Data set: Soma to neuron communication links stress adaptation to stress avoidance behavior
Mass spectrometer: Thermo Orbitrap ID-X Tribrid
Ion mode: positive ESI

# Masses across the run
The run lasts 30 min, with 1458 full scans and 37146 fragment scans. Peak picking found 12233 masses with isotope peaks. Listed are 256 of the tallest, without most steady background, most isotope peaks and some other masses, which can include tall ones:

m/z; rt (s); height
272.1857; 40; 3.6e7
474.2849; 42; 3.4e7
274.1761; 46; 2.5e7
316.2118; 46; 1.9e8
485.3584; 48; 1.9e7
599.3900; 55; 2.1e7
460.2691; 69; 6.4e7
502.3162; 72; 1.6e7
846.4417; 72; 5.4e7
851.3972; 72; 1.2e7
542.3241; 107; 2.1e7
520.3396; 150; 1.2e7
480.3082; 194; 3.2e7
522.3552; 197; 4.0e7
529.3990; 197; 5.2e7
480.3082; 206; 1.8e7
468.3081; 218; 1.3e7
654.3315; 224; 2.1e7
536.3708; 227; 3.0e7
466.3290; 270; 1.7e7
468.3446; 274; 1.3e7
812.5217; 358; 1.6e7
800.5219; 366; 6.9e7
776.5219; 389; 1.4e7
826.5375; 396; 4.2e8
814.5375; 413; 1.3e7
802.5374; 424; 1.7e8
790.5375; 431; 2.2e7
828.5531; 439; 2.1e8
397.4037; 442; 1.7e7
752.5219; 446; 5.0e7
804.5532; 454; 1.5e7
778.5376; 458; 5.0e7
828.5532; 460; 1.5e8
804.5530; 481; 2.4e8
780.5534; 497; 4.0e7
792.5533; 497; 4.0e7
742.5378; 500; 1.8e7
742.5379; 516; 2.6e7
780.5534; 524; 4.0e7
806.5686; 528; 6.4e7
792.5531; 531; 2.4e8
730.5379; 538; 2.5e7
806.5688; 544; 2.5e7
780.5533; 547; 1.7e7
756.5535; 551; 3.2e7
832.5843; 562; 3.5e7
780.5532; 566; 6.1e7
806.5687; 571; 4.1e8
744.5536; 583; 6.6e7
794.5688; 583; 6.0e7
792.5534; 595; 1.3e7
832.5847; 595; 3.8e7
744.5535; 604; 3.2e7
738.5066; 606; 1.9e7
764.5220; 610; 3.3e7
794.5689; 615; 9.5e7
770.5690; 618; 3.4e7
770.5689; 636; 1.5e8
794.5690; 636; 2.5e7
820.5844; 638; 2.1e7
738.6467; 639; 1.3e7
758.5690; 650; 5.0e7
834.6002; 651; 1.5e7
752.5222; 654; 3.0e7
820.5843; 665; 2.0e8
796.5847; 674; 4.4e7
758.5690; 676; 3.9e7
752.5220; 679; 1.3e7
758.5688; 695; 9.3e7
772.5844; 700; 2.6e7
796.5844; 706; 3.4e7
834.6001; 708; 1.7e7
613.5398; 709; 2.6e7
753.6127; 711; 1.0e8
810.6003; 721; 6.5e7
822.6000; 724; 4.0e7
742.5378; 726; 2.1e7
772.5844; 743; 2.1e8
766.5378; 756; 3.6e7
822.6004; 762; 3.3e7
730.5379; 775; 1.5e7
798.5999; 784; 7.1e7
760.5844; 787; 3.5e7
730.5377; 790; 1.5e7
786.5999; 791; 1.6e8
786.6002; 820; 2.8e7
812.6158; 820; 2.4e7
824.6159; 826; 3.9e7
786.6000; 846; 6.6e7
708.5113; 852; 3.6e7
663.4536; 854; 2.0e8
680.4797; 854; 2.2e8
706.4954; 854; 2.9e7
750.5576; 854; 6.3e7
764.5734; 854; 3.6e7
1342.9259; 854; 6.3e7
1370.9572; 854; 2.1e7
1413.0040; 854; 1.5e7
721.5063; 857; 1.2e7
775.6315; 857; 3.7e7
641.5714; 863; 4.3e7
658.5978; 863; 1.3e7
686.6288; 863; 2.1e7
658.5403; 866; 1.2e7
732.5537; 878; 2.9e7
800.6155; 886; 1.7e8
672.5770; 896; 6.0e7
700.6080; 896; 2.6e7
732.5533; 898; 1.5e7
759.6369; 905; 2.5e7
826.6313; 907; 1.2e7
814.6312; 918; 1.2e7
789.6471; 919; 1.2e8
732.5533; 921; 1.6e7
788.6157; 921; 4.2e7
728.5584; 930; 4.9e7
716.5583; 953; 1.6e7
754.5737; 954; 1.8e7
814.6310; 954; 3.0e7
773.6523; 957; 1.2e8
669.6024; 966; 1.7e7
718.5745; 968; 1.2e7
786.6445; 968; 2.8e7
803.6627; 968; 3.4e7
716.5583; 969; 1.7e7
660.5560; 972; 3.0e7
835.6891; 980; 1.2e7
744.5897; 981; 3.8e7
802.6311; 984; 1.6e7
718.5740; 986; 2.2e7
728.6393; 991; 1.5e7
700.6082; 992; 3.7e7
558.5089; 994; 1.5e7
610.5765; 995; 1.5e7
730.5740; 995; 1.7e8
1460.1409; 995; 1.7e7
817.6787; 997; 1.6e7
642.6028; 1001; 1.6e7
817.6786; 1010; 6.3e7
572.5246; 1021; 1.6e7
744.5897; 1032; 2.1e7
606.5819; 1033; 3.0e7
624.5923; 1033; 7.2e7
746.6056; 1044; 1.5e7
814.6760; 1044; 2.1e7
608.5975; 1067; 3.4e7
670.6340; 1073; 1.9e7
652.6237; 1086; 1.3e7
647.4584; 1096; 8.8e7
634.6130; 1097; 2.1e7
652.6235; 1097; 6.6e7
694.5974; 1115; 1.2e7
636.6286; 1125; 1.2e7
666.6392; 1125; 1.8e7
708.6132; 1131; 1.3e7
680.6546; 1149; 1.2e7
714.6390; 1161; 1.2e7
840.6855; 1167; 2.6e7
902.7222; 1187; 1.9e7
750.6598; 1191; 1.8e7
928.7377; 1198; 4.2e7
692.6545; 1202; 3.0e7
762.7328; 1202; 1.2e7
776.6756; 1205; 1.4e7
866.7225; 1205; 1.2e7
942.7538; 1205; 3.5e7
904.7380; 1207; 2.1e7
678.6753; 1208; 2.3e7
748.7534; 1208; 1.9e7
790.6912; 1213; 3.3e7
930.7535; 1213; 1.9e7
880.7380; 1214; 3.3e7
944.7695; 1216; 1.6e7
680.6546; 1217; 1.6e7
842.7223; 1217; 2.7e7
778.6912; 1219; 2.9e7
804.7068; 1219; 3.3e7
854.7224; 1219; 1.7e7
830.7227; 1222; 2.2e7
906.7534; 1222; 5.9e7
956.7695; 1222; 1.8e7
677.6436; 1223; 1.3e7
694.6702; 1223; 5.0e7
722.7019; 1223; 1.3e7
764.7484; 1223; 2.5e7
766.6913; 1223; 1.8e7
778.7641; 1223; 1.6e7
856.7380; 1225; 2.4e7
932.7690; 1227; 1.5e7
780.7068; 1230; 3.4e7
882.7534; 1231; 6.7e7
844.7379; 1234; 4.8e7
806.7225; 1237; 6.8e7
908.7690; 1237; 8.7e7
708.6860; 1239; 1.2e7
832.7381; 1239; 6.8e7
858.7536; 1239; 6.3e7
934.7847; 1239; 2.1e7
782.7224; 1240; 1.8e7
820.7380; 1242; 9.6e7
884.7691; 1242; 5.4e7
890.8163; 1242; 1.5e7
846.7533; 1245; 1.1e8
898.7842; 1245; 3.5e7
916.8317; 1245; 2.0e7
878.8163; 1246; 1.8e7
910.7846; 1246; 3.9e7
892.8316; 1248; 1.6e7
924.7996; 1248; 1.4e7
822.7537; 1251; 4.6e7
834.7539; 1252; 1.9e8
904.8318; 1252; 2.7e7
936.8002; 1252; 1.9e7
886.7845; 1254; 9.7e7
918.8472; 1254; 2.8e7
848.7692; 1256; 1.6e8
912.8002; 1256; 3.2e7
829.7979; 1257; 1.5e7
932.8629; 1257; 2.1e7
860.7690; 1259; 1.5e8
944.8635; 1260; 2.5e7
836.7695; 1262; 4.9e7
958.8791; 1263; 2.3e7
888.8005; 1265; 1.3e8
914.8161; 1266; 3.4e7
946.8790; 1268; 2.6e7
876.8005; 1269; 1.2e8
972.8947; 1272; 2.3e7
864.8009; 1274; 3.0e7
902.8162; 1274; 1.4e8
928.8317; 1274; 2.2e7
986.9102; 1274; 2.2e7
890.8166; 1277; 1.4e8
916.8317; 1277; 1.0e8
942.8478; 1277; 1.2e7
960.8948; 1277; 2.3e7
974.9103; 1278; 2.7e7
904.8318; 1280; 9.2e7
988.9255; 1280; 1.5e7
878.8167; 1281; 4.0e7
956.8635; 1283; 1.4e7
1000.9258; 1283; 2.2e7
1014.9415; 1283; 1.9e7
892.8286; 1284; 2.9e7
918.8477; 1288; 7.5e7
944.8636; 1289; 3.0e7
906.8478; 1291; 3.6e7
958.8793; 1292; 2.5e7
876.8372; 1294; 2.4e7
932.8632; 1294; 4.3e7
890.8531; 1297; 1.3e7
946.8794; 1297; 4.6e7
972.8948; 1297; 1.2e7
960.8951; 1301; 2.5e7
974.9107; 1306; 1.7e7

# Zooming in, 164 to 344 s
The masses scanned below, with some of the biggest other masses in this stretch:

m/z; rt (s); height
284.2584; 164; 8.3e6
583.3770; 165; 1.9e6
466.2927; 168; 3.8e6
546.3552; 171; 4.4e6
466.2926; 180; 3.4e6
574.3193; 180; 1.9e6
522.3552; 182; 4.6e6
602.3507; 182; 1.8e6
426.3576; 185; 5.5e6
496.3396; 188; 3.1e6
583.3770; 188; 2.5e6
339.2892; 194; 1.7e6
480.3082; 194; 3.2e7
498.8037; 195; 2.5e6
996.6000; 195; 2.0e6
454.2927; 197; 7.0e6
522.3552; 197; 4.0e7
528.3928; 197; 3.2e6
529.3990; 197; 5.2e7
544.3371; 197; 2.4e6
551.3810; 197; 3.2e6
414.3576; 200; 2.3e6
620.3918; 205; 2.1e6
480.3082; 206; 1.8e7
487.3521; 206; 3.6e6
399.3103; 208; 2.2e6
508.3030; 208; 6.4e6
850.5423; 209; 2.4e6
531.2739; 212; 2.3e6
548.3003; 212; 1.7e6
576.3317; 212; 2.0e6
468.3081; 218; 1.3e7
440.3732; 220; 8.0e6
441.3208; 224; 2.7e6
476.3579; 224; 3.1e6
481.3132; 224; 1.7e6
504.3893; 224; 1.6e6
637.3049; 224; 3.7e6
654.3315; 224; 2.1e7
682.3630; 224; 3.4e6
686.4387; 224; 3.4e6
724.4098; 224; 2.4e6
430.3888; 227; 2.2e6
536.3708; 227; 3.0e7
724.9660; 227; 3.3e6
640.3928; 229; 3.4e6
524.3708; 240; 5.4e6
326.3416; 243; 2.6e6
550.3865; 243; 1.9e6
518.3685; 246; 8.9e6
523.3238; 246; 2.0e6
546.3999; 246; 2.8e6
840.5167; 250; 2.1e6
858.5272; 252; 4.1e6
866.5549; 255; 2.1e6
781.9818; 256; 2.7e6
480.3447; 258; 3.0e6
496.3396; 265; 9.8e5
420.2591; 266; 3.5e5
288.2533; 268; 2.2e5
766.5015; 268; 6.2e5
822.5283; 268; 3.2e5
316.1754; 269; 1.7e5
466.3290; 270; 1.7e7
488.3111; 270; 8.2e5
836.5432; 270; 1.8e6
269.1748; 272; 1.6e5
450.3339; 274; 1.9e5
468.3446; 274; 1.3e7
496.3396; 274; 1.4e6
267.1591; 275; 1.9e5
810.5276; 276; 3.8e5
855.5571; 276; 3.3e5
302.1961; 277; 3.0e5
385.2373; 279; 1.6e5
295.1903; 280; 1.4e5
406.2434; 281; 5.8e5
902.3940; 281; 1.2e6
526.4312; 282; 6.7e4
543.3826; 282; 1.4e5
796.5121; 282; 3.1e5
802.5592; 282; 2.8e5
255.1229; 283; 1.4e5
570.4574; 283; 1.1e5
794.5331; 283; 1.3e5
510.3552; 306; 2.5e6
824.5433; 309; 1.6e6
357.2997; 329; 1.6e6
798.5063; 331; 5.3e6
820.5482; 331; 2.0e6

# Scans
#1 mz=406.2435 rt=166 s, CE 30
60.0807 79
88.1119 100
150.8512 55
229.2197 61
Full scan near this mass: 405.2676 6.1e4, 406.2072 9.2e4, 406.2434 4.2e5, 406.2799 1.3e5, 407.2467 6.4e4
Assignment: Tentative composition C19H36NO8+. A better scan would help confirm this. (p = 0.83).
Annotated peaks: 60.0807 = C3H10N+; 88.1119 = C5H14N+

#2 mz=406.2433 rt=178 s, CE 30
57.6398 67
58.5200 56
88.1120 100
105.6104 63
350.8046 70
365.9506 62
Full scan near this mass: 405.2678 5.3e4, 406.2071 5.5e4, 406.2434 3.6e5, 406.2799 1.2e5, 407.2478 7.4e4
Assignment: The ion is C19H36NO8+. A better scan would help confirm this. Much of the strong signal is not assigned to this ion.

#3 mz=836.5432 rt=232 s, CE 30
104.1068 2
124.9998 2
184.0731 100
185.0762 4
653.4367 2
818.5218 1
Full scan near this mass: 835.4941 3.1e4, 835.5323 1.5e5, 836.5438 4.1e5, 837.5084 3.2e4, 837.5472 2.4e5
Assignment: Ion C46H79NO10P+, likely [M+H]+ of C46H78NO10P; structure open. (p = 0.93). Class: Glycerophospholipids.
Annotated peaks: 184.0731 = C5H15NO4P+

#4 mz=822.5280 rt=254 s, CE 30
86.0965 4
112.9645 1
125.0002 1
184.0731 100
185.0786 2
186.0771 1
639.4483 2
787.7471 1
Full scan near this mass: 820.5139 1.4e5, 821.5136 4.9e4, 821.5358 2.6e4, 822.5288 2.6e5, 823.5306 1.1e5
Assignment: Tentative composition C45H77NO10P+.
Annotated peaks: 184.0731 = C5H15NO4P+

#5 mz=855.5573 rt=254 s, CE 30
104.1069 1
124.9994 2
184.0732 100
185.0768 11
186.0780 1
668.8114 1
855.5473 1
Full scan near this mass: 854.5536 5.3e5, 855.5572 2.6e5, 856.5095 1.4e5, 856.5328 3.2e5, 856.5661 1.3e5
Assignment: Tentative composition C46H81NO11P+. What was isolated is the M+1 isotope of that ion. (p = 0.70)

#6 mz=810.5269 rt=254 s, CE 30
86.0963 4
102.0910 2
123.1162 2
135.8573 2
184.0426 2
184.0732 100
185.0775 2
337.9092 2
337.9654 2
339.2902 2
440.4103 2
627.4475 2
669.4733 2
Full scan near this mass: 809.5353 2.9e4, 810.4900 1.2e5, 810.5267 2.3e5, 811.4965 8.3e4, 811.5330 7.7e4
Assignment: Ion C44H77NO10P+, likely [M+H]+ of C44H76NO10P; structure open. (p = 0.88).
Candidates, with the chance of each: CCCCCCCCCCCCCCCC(=O)OCC(COP(=O)([O-])OCC[N+](C)(C)C)OC(=O)CCCC=CCC1C=CC(=O)C1=CC1OC1CCCCC as [M+H]+: 0.04; CCCCCC=CC=CC(=O)CCCCCCCC(=O)OC(COC(=O)CCCCCCCCc1oc(CCC)c(C)c1C)COP(=O)(O)OCC[N+](C)(C)C as [M+H]+: 0.03; CCC=CCC(O)C=CC=CCCCCCCCC(=O)OC(COC(=O)CCCCCCCCc1oc(CCC)c(C)c1C)COP(=O)(O)OCC[N+](C)(C)C as [M+H]+: 0.03; CCC=CCC(O)C=CC=CCCCCCCCC(=O)OCC(COP(=O)(O)OCC[N+](C)(C)C)OC(=O)CCCCCCCCc1oc(CCC)c(C)c1C as [M+H]+: 0.03; other: 0.87
Annotated peaks: 86.0963 = C5H12N+; 184.0732 = C5H15NO4P+

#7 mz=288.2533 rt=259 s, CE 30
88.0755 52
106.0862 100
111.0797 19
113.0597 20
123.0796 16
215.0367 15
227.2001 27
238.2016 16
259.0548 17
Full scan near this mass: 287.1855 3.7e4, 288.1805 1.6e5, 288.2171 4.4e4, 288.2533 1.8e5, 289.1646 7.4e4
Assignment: Lauryl diethanolamide, CCCCCCCCCCCC(=O)N(CCO)CCO or a close isomer (C16H33NO3, [M+H]+). (p = 0.94).
Candidates for C16H33NO3 [M+H]+, with the chance of each: Lauryl diethanolamide, CCCCCCCCCCCC(=O)N(CCO)CCO: 0.15; other: 0.85
Annotated peaks: 88.0755 = C4H10NO+; 106.0862 = C4H12NO2+; 111.0797 = C7H11O+; 113.0597 = C6H9O2+; 123.0796 = C8H11O+; 227.2001 = C14H27O2+ loss of C2H7NO

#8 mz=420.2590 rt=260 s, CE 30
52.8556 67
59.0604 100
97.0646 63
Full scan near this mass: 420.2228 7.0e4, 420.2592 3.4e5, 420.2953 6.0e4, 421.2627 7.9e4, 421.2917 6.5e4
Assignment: Tentative composition C20H38NO8+. A better scan would help confirm this. Much of the strong signal is not assigned to this ion.

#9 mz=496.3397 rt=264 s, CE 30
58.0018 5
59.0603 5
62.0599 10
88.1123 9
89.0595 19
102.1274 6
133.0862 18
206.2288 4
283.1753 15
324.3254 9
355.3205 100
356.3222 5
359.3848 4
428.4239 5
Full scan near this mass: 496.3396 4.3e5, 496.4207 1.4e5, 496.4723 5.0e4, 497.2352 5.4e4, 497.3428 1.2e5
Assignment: LPE 19:0, C24H50NO7P, [M+H]+; lysophosphatidylethanolamine by its class-specific fragments. The spectrum gives chain length, not branching or attachment site.
Annotated peaks: 62.0599 = C2H8NO+; 88.1123 = C5H14N+; 102.1274 = C6H16N+; 324.3254 = C21H42NO+; 355.3205 = C22H43O3+

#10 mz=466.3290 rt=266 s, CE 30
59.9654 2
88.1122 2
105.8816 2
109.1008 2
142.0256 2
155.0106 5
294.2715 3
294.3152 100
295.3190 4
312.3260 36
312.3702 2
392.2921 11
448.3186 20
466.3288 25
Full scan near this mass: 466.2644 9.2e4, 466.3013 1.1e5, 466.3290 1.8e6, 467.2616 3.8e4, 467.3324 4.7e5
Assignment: Ion C23H49NO6P+, likely [M+H]+ of C23H48NO6P; structure open. (p = 0.97).
Annotated peaks: 155.0106 = C3H8O5P+; 294.3152 = C20H40N+; 312.3260 = C20H42NO+; 392.2921 = C20H43NO4P+ loss of C3H6O2; 448.3186 = C23H47NO5P+ loss of H2O; 466.3288 = precursor

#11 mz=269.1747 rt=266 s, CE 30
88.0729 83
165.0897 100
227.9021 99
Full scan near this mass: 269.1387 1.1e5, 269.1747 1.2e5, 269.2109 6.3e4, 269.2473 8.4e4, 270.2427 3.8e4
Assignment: The ion is C15H25O4+. A better scan would help confirm this. The spectrum may be mixed.

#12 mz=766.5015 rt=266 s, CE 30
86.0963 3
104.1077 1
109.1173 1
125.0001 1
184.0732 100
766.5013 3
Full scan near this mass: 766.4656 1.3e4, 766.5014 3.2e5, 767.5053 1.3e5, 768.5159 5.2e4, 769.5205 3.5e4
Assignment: Tentatively the lipid PC 34:6;O (C42H72NO9P, [M+H]+). (p = 0.66).
Annotated peaks: 184.0732 = C5H15NO4P+; 766.5013 = precursor

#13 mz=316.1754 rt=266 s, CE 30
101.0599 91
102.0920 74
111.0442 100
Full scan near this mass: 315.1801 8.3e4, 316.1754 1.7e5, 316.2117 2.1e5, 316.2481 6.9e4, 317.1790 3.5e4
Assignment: Tentative composition C15H26NO6+. (p = 0.85) The spectrum may be mixed.
Candidates for C15H22O6 [M+NH4]+, with the chance of each: C#CCOC1C(C2COC(C)(C)O2)OC2OC(C)(C)OC21: 0.19; other: 0.81
Annotated peaks: 101.0599 = C5H9O2+; 102.0920 = C5H12NO+; 111.0442 = C6H7O2+

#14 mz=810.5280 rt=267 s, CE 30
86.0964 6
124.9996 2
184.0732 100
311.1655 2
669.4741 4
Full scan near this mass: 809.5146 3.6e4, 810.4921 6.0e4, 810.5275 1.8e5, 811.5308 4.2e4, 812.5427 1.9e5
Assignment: The ion is C44H77NO10P+. (p = 0.93).
Candidates, with the chance of each: CCCCCC=CCC1C(=CC2OC2CCCC(=O)OC(COC(=O)CCCCCCCCCCCCCCC)COP(=O)([O-])OCC[N+](C)(C)C)C(=O)CC1O as [M+H-H2O]+: 0.08; CCCCCC=CCC1C=CC(=O)C1=CC1OC1CCCC(=O)OC(COC(=O)CCCCCCCCCCCCCCC)COP(=O)([O-])OCC[N+](C)(C)C as [M+H]+: 0.05; other: 0.87
Annotated peaks: 86.0964 = C5H12N+; 184.0732 = C5H15NO4P+

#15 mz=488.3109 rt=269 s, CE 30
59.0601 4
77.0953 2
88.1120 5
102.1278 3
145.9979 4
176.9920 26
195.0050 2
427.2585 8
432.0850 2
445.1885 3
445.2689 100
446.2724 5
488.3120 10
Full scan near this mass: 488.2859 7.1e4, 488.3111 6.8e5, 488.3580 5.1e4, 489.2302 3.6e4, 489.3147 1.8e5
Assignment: Appears at about the same time as scan 10, and the two masses fit one molecule, C23H48NO6P, as [M+H]+ there and [M+Na]+ here. Probably LPE O-18:1, C23H48NO6P, as [M+Na]+. (p = 0.71).
Annotated peaks: 88.1120 = C5H14N+; 176.9920 = C3H7NaO5P+; 427.2585 = C21H41NaO5P+ loss of C2H7NO; 445.2689 = C21H43NaO6P+ loss of C2H5N; 488.3120 = precursor

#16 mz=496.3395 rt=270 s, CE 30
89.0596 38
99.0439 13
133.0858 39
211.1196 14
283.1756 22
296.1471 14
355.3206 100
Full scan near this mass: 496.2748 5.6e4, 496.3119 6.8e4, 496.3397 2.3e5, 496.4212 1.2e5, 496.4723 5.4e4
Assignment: The ion is C24H51NO7P+. (p = 1.00).
Annotated peaks: 99.0439 = C5H7O2+; 211.1196 = C11H17NO3+•; 355.3206 = C22H43O3+

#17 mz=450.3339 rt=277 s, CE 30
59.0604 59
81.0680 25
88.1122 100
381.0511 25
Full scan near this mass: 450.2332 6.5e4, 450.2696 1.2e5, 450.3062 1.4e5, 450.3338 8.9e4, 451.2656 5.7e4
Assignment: Tentative composition C23H49NO5P+. This ion alone may not settle the call. Much of the strong signal is not assigned to this ion. The spectrum may be mixed.

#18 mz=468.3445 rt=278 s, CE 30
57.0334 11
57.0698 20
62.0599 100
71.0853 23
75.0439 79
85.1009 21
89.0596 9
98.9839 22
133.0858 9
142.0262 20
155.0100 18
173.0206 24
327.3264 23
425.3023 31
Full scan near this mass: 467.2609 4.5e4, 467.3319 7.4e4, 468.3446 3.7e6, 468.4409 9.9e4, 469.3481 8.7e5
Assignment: Tentatively the lipid LPE O-18:0 (C23H50NO6P, [M+H]+). (p = 0.70).
Annotated peaks: 57.0334 = C3H5O+; 57.0698 = C4H9+; 62.0599 = C2H8NO+; 71.0853 = C5H11+; 75.0439 = C3H7O2+; 85.1009 = C6H13+; 98.9839 = H4O4P+; 142.0262 = C2H9NO4P+; 155.0100 = C3H8O5P+; 173.0206 = C3H10O6P+; 425.3023 = C21H46O6P+ loss of C2H5N

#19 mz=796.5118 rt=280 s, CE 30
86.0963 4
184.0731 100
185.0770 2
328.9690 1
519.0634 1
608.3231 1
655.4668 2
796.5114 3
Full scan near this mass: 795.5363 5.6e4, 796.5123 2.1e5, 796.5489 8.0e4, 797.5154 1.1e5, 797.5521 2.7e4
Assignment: Tentatively the lipid PS 37:5 (C43H74NO10P, [M+H]+). (p = 0.65).
Annotated peaks: 86.0963 = C5H12N+; 184.0731 = C5H15NO4P+; 796.5114 = precursor

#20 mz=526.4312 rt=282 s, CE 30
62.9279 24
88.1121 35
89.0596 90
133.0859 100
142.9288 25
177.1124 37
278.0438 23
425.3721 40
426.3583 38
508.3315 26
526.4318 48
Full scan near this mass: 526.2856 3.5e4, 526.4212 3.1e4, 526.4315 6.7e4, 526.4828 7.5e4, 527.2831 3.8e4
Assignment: The ion is C27H60NO8+. A better scan would help confirm this. (p = 0.92) The spectrum may be mixed.

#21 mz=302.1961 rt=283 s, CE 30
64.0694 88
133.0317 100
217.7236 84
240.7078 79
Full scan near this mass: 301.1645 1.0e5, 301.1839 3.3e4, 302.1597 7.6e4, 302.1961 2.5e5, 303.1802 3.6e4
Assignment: Tentative composition C15H28NO5+. A better scan would help confirm this. Much of the strong signal is not assigned to this ion.

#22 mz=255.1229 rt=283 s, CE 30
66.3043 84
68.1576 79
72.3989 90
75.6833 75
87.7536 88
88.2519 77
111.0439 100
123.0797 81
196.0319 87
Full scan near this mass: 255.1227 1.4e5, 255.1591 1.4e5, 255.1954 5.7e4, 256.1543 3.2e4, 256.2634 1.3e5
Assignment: Tentative composition C13H19O5+. This ion alone may not settle the call. Much of the strong signal is not assigned to this ion. The spectrum may be mixed.

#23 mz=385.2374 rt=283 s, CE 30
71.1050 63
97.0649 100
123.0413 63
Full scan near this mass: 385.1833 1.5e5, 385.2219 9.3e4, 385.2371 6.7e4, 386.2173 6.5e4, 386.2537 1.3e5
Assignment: Tentative composition C24H33O4+. A better scan would help confirm this. The spectrum may be mixed.

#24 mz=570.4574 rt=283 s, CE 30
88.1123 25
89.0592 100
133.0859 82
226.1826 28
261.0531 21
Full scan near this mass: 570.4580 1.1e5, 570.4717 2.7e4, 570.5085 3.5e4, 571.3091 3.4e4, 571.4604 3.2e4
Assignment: The ion is C29H64NO9+. (p = 0.94). Class: Organooxygen compounds. A better scan would help confirm this.
Annotated peaks: 89.0592 = C4H9O2+; 133.0859 = C6H13O3+

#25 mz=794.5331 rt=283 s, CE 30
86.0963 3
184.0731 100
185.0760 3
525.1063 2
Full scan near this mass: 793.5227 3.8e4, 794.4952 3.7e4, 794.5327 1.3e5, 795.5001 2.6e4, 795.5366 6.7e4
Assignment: Probably PC 36:6;O, C44H76NO9P, as [M+H]+. (p = 0.87).
Annotated peaks: 184.0731 = C5H15NO4P+

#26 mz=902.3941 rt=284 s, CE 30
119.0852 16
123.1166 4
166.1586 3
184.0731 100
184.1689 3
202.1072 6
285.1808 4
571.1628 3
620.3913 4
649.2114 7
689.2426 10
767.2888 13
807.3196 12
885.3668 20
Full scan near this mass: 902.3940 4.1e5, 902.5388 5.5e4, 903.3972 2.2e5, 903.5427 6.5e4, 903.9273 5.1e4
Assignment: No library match. No formula scored well. Neutral losses: NH3 to 885.3668. Low-mass fragments fit 119.0852 C9H11+.

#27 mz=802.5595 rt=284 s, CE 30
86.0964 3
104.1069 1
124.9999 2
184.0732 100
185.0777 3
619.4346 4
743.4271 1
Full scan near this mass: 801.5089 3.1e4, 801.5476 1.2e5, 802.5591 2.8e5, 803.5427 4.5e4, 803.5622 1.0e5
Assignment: Tentative composition C43H81NO10P+.
Annotated peaks: 184.0732 = C5H15NO4P+

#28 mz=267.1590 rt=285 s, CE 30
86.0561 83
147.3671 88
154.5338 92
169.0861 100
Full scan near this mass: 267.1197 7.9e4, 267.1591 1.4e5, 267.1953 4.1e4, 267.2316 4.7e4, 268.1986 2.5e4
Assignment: The ion is C15H23O4+. A better scan would help confirm this. The spectrum may be mixed.

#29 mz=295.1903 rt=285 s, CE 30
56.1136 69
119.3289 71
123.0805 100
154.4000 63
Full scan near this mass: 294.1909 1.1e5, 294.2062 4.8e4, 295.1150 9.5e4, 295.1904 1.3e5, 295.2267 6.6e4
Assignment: The ion is C17H27O4+. A better scan would help confirm this. The spectrum may be mixed.

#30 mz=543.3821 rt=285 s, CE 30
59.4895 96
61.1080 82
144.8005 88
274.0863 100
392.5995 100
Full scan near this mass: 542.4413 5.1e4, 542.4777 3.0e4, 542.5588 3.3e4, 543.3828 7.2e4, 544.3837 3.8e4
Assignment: The ion is C29H55N2O5S+. A better scan would help confirm this. Much of the strong signal is not assigned to this ion. The spectrum may be mixed.

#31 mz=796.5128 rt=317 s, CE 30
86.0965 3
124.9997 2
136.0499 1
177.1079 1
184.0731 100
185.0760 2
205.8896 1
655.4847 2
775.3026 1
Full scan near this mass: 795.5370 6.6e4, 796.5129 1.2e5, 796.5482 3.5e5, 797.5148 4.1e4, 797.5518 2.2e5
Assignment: The ion is C43H75NO10P+. (p = 0.98). Class: Glycerophospholipids.
Candidates for C43H75NO10P [M]+, with the chance of each: CCCc1cc(C)c(CCCCCCCCC(=O)OCC(COP(=O)(O)OCC[N+](C)(C)C)OC(=O)CCCCCCCCc2oc(CCC)c(C)c2C)o1 (in silico): 0.06; CCCc1cc(C)c(CCCCCCCCC(=O)OC(COC(=O)CCCCCCCCc2oc(CCC)c(C)c2C)COP(=O)(O)OCC[N+](C)(C)C)o1 (in silico): 0.05; other: 0.89
Annotated peaks: 184.0731 = C5H15NO4P+

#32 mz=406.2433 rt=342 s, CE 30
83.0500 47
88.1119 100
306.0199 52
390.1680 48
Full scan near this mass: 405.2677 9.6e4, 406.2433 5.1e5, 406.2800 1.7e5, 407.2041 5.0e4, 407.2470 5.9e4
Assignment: Tentative composition C19H36NO8+. A better scan would help confirm this.

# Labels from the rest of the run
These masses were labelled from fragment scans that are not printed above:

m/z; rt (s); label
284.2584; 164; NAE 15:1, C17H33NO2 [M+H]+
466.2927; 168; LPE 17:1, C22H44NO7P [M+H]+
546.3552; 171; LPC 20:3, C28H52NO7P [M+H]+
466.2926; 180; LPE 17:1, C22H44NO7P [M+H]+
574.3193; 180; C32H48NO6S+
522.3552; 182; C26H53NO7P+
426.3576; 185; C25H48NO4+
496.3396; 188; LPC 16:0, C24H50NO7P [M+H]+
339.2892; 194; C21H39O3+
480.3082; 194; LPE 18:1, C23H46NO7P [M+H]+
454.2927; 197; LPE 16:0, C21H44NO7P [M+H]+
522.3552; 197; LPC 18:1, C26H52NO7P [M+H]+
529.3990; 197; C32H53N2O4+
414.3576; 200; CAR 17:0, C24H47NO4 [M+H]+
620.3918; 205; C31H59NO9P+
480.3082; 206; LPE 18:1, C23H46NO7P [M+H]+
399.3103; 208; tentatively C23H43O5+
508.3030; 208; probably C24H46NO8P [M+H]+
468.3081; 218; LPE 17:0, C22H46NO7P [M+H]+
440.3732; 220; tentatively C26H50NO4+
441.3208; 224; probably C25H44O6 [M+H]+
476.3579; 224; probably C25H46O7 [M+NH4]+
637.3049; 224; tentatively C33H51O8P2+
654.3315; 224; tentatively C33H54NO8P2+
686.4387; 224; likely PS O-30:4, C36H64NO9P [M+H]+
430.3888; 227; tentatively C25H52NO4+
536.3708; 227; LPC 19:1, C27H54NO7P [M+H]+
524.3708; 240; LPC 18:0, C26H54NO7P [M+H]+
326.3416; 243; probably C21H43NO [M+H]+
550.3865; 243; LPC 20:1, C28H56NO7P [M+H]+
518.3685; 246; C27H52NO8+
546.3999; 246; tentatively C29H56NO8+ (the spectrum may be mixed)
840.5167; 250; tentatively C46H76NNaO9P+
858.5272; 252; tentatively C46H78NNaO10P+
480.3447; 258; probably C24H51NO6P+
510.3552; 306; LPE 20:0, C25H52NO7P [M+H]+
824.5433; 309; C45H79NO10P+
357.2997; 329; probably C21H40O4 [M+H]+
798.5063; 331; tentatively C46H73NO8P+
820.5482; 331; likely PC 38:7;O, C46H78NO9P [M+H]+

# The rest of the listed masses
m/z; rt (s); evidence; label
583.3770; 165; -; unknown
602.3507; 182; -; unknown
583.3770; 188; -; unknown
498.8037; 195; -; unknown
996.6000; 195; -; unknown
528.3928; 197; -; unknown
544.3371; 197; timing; probably [M+Na]+ of the molecule that gives 522.3552 (LPC 18:1)
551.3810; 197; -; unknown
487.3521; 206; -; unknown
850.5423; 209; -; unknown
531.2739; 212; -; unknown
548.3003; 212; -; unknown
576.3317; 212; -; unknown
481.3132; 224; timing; probably [M+Na]+ of the molecule that gives 476.3579 (C25H46O7)
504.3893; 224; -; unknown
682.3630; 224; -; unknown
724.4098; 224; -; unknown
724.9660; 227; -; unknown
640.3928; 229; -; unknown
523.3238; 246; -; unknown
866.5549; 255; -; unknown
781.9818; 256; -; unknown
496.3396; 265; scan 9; LPE 19:0, C24H50NO7P [M+H]+
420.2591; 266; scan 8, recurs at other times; tentatively C20H38NO8+ (the spectrum may be mixed) (perhaps background, or a peak's tail)
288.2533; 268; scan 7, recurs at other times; Lauryl diethanolamide or an isomer, C16H33NO3 [M+H]+, usually a lab contaminant (perhaps background, or a peak's tail)
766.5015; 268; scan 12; tentatively PC 34:6;O, C42H72NO9P [M+H]+
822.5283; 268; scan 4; tentatively C45H77NO10P+
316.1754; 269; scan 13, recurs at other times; tentatively C15H26NO6+ (the spectrum may be mixed) (perhaps background, or a peak's tail)
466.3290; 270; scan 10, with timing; probably [M+H]+ of the molecule that gives 488.3111 (likely LPE O-18:1)
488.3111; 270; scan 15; likely LPE O-18:1, C23H48NO6P [M+Na]+
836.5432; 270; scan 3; probably C46H78NO10P [M+H]+
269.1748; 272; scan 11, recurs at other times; probably C15H25O4+ (the spectrum may be mixed) (perhaps background, or a peak's tail)
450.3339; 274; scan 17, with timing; probably [M+H-H2O]+ of the molecule that gives 468.3446 (tentatively LPE O-18:0)
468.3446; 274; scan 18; tentatively LPE O-18:0, C23H50NO6P [M+H]+
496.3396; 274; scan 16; C24H51NO7P+
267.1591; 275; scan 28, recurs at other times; probably C15H23O4+ (the spectrum may be mixed) (perhaps background, or a peak's tail)
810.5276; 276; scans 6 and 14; probably C44H76NO10P [M+H]+
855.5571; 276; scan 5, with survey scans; probably an isotope peak of 854.5537
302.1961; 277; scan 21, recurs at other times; tentatively C15H28NO5+ (the spectrum may be mixed) (perhaps background, or a peak's tail)
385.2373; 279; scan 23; tentatively C24H33O4+ (the spectrum may be mixed)
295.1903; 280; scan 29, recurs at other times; probably C17H27O4+ (the spectrum may be mixed) (perhaps background, or a peak's tail)
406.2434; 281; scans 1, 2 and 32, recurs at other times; tentatively C19H36NO8+ (perhaps background, or a peak's tail)
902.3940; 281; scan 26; unknown
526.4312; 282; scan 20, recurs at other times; probably C27H60NO8+ (the spectrum may be mixed) (perhaps background, or a peak's tail)
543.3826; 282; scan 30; probably C29H55N2O5S+ (the spectrum may be mixed)
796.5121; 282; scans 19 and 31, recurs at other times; tentatively PS 37:5, C43H74NO10P [M+H]+ (perhaps background, or a peak's tail)
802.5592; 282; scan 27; tentatively C43H81NO10P+
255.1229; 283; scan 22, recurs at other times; tentatively C13H19O5+ (the spectrum may be mixed) (perhaps background, or a peak's tail)
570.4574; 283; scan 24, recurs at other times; probably C29H64NO9+ (perhaps background, or a peak's tail)
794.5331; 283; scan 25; likely PC 36:6;O, C44H76NO9P [M+H]+

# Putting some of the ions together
- At 197 s, 2 masses probably come from one molecule, LPC 18:1 (C26H52NO7P): 522.3552 [M+H]+ and 544.3371 [M+Na]+.
- At 224 s, 2 masses probably come from one molecule, C25H46O7: 476.3579 [M+NH4]+ and 481.3132 [M+Na]+.
- At 270 s, 2 masses probably come from one molecule, likely LPE O-18:1 (C23H48NO6P): 488.3111 [M+Na]+ and 466.3290 [M+H]+.
- At 274 s, 2 masses probably come from one molecule, tentatively LPE O-18:0 (C23H50NO6P): 468.3446 [M+H]+ and 450.3339 [M+H-H2O]+.